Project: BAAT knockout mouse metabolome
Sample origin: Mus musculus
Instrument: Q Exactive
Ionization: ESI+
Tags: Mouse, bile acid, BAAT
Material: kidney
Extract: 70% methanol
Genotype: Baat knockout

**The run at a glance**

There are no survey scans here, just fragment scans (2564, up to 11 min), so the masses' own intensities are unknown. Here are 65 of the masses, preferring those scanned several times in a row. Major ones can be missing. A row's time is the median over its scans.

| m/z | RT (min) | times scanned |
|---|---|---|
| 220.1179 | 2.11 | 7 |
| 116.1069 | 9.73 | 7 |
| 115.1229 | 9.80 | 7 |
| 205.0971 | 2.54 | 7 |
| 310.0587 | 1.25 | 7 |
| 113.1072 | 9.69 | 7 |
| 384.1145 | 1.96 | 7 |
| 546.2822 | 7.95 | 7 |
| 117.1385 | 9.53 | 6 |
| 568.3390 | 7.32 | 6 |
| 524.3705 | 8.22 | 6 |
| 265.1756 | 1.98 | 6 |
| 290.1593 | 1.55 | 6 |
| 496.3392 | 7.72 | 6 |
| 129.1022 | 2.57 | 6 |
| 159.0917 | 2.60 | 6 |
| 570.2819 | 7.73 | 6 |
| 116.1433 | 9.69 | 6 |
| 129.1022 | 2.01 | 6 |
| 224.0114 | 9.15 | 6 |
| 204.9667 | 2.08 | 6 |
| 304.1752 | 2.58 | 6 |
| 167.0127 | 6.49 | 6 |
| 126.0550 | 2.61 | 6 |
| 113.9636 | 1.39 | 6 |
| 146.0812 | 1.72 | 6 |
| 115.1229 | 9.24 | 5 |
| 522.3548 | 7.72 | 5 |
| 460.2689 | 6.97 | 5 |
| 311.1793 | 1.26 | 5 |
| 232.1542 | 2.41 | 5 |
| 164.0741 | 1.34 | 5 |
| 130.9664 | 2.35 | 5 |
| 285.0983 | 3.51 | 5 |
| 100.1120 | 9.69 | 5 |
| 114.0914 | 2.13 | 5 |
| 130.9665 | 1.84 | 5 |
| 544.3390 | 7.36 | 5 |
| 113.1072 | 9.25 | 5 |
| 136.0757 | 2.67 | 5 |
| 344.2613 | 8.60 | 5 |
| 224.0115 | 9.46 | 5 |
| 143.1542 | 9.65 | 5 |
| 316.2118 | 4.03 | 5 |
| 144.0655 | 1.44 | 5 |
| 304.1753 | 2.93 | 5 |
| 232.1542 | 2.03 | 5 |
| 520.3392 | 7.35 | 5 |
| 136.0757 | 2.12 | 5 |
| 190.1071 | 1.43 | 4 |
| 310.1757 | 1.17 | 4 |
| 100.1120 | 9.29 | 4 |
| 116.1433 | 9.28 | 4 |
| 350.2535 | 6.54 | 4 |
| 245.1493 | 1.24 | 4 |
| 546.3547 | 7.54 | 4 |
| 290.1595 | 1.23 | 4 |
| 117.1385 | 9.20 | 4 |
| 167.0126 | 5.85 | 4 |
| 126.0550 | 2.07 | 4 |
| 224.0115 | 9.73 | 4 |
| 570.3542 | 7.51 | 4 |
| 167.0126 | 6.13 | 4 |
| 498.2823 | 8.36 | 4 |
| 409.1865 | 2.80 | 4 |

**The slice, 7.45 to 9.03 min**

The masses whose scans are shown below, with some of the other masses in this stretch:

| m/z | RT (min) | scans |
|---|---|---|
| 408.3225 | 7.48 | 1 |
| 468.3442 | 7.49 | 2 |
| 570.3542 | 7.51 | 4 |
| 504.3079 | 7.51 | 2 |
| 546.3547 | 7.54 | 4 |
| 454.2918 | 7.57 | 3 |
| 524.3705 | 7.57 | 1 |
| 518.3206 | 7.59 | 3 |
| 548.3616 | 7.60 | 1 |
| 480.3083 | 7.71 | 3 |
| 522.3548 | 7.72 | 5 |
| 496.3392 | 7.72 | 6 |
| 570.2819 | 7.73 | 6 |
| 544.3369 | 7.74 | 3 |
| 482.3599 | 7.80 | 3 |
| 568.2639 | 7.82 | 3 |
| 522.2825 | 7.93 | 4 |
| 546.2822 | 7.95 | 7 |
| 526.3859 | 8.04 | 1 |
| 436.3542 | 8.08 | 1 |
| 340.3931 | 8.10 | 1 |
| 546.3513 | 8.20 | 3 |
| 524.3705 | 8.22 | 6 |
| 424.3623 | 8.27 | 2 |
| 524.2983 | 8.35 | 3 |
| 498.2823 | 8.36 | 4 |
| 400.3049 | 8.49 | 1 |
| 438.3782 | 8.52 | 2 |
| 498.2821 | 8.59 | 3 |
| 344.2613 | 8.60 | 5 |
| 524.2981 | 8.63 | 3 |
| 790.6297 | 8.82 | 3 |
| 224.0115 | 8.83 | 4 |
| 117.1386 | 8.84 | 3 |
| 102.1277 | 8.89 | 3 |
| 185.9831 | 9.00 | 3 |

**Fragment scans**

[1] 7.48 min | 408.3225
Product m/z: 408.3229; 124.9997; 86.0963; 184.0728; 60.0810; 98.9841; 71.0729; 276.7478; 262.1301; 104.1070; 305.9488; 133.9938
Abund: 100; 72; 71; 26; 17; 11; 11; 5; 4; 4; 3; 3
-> [M]+, C21H47NO4P, CCCCCCCCCCCCCCCCOP(=O)(O)OCC[N+](C)(C)C, Miltefosine [level 2] Branching and double-bond position are not determined by this spectrum.
Peak formulas, by exact mass: m/z 408.3229 C21H47NO4P+ (precursor); m/z 184.0728 C5H15NO4P+; m/z 124.9997 C2H6O4P+; m/z 104.1070 C5H14NO+; m/z 98.9841 H4O4P+; m/z 86.0963 C5H12N+; m/z 60.0810 C3H10N+

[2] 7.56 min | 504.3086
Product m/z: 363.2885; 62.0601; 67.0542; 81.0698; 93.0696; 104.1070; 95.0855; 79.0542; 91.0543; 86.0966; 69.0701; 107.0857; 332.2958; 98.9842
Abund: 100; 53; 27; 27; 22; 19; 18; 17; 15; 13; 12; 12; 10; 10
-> The ion is C25H47NO7P+. Estimated probability 1.00. Likely class: Glycerophospholipids.
Peak formulas, by exact mass: m/z 363.2885 C23H39O3+; m/z 107.0857 C8H11+; m/z 104.1070 C5H14NO+; m/z 98.9842 H4O4P+; m/z 95.0855 C7H11+; m/z 93.0696 C7H9+; m/z 91.0543 C7H7+; m/z 86.0966 C5H12N+; m/z 81.0698 C6H9+; m/z 79.0542 C6H7+; m/z 69.0701 C5H9+; m/z 67.0542 C5H7+; m/z 62.0601 C2H8NO+

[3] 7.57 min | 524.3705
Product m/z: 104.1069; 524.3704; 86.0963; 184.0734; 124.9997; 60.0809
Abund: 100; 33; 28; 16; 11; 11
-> Tentative: LPC 18:0 (C26H55NO7P, [M]+). Class: lysophosphatidylcholine.
Peak formulas, by exact mass: m/z 524.3704 C26H55NO7P+ (precursor); m/z 184.0734 C5H15NO4P+; m/z 124.9997 C2H6O4P+; m/z 104.1069 C5H14NO+; m/z 86.0963 C5H12N+; m/z 60.0809 C3H10N+

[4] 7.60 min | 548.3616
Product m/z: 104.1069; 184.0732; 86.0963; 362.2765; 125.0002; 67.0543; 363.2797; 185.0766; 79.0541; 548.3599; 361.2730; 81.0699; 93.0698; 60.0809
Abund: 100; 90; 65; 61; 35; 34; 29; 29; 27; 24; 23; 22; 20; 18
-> By mass alone: 104.1069 C5H14NO+, 93.0698 C7H9+, 86.0963 C5H12N+, 81.0699 C6H9+, 79.0541 C6H7+, 67.0543 C5H7+, 60.0809 C3H10N+. Commonly read as 104.1069 (choline), though other structures fit.

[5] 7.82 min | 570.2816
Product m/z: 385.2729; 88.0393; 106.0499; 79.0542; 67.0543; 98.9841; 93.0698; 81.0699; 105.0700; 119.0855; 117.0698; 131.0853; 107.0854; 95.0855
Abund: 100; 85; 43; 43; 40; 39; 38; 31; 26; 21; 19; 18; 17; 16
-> Level 3: C28H44NO9P | [M+H]+ | LPS 22:6 or isomer. Double-bond position and branching are not determined. Class: lysophosphatidylserine.
Peak formulas, by exact mass: m/z 385.2729 C25H37O3+; m/z 131.0853 C10H11+; m/z 119.0855 C9H11+; m/z 117.0698 C9H9+; m/z 107.0854 C8H11+; m/z 106.0499 C3H8NO3+; m/z 105.0700 C8H9+; m/z 98.9841 H4O4P+; m/z 95.0855 C7H11+; m/z 93.0698 C7H9+

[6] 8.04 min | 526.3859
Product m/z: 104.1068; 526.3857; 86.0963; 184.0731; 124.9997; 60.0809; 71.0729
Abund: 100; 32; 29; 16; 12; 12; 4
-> The ion is C26H57NO7P+. Estimated probability 1.00. Likely class: Glycerophospholipids.
Peak formulas, by exact mass: m/z 526.3857 C26H57NO7P+ (precursor); m/z 184.0731 C5H15NO4P+; m/z 124.9997 C2H6O4P+; m/z 104.1068 C5H14NO+; m/z 86.0963 C5H12N+; m/z 60.0809 C3H10N+

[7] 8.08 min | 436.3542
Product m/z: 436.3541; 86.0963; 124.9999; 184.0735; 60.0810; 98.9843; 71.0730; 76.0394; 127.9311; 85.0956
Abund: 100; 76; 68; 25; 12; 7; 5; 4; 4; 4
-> Tentatively 2-[hydroxy(octadecoxy)phosphoryl]oxyethyl-trimethylazanium, CCCCCCCCCCCCCCCCCCOP(=O)([O-])OCC[N+](C)(C)C or a related isomer (C23H50NO4P, [M+H]+). Estimated probability 0.69. Likely class: Organonitrogen compounds.
Peak formulas, by exact mass: m/z 436.3541 C23H51NO4P+ (precursor); m/z 184.0735 C5H15NO4P+; m/z 124.9999 C2H6O4P+; m/z 98.9843 H4O4P+; m/z 86.0963 C5H12N+; m/z 60.0810 C3H10N+

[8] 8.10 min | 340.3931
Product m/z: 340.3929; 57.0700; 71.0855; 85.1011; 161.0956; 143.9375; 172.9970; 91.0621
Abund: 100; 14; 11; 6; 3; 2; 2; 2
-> The ion is C23H50N+. Estimated probability 0.95.
Peak formulas, by exact mass: m/z 340.3929 C23H50N+ (precursor); m/z 85.1011 C6H13+; m/z 71.0855 C5H11+; m/z 57.0700 C4H9+

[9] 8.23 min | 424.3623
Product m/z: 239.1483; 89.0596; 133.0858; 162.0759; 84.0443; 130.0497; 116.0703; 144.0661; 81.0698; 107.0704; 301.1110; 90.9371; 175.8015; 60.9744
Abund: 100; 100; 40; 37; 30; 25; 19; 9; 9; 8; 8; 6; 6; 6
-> The ion is C22H50NO6+. Estimated probability 0.98. Likely class: Organooxygen compounds.
Peak formulas, by exact mass: m/z 239.1483 C10H23O6+; m/z 162.0759 C6H12NO4+; m/z 107.0704 C4H11O3+; m/z 81.0698 C6H9+

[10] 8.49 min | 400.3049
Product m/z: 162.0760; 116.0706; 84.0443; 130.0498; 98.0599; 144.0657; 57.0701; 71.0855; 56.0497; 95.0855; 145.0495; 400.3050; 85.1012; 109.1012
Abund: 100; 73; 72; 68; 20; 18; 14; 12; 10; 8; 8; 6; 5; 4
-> Likely formula C22H41NO5 ([M+H]+, ion C22H42NO5+). Estimated probability 0.99. Likely class: Carboxylic acids and derivatives.
Candidates for C22H41NO5 [M+H]+, with the chance of each: 13% 2-(hexadecanoylamino)-5-methoxy-5-oxopentanoic acid, CCCCCCCCCCCCCCCC(=O)NC(CCC(=O)OC)C(=O)O; 3% aminoadipic acid-C16:0, CCCCCCCCCCCCCCCC(=O)NC(CCCC(=O)O)C(=O)O (in silico); 84% other
Peak formulas, by exact mass: m/z 400.3050 C22H42NO5+ (precursor); m/z 162.0760 C6H12NO4+; m/z 145.0495 C6H9O4+; m/z 144.0657 C6H10NO3+; m/z 130.0498 C5H8NO3+; m/z 116.0706 C5H10NO2+; m/z 109.1012 C8H13+; m/z 98.0599 C5H8NO+; m/z 95.0855 C7H11+; m/z 85.1012 C6H13+; m/z 84.0443 C4H6NO+; m/z 71.0855 C5H11+; m/z 57.0701 C4H9+; m/z 56.0497 C3H6N+

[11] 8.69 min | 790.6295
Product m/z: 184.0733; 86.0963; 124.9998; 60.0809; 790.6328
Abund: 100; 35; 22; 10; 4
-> Level 3: PC 36:0 | C44H88NO8P | [M+H]+.
Peak formulas, by exact mass: m/z 790.6328 C44H89NO8P+ (precursor); m/z 184.0733 C5H15NO4P+; m/z 124.9998 C2H6O4P+; m/z 86.0963 C5H12N+; m/z 60.0809 C3H10N+

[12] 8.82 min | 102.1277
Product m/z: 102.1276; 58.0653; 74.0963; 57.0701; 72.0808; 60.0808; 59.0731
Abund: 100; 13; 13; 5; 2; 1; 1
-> The ion is C6H16N+. Estimated probability 1.00. Likely class: Organonitrogen compounds.
Peak formulas, by exact mass: m/z 102.1276 C6H16N+ (precursor); m/z 74.0963 C4H12N+ (loss of C2H4); m/z 72.0808 C4H10N+ (loss of C2H6); m/z 60.0808 C3H10N+ (loss of C3H6); m/z 58.0653 C3H8N+ (loss of C3H8); m/z 57.0701 C4H9+ (loss of C2H7N)

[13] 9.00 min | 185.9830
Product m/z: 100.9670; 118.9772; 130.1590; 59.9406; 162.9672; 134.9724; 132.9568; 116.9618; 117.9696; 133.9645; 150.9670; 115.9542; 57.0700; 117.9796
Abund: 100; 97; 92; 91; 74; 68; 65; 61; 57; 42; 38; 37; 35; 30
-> Likely inorganic or metal-containing ion. Estimated probability 0.80.

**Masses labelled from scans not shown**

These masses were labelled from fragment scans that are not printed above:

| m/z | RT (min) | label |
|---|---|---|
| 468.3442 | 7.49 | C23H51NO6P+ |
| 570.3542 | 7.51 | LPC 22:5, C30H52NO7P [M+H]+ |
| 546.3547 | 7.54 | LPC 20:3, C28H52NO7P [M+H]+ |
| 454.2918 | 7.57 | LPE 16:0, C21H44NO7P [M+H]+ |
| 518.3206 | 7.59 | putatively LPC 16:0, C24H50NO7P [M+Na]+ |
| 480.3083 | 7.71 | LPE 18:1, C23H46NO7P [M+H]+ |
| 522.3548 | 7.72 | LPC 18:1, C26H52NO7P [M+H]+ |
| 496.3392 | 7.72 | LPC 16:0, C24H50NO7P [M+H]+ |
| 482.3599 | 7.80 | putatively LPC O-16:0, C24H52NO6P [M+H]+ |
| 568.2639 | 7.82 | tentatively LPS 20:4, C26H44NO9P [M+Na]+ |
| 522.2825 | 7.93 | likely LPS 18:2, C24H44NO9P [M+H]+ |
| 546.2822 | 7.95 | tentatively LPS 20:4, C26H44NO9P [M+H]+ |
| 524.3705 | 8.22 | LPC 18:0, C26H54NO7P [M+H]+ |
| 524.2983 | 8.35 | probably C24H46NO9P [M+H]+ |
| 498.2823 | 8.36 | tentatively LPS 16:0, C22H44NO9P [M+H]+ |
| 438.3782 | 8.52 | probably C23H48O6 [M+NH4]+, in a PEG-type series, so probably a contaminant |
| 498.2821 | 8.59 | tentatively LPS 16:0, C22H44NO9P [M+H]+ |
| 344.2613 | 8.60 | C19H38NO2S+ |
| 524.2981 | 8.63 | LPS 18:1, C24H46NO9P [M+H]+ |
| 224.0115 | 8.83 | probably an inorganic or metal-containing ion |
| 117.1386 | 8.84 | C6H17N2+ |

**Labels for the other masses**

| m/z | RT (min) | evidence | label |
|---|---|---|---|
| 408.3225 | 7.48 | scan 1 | putatively Miltefosine or an isomer, C21H47NO4P [M]+ |
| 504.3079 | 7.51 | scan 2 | C25H47NO7P+ |
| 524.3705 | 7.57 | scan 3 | tentatively LPC 18:0 or an isomer, C26H55NO7P [M]+ |
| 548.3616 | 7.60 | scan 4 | unknown |
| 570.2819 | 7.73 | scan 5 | tentatively LPS 22:6 or an isomer, C28H44NO9P [M+H]+ |
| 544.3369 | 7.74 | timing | probably [M+Na]+ of the molecule that gives 522.3548 (LPC 18:1) |
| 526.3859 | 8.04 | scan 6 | C26H57NO7P+ |
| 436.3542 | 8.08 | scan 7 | tentatively 2-[hydroxy(octadecoxy)phosphoryl]oxyethyl-trimethylazanium or an isomer, C23H50NO4P [M+H]+, usually a lab contaminant |
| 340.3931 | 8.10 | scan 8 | C23H50N+ |
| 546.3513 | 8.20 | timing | probably [M+Na]+ of the molecule that gives 524.3705 (LPC 18:0) |
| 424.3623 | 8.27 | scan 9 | C22H50NO6+, in a PEG-type series, so probably a contaminant |
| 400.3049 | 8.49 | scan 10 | probably C22H41NO5 [M+H]+ |
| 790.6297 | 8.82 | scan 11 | PC 36:0, C44H88NO8P [M+H]+ |
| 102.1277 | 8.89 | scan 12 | C6H16N+ |
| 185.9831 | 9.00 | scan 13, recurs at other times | probably an inorganic or metal-containing ion (perhaps background, or a peak's tail) |

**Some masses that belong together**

- At 7.72 min, 2 masses probably come from one molecule, LPC 18:1 (C26H52NO7P): 522.3548 [M+H]+ and 544.3369 [M+Na]+.
- At 8.22 min, 2 masses probably come from one molecule, LPC 18:0 (C26H54NO7P): 524.3705 [M+H]+ and 546.3513 [M+Na]+.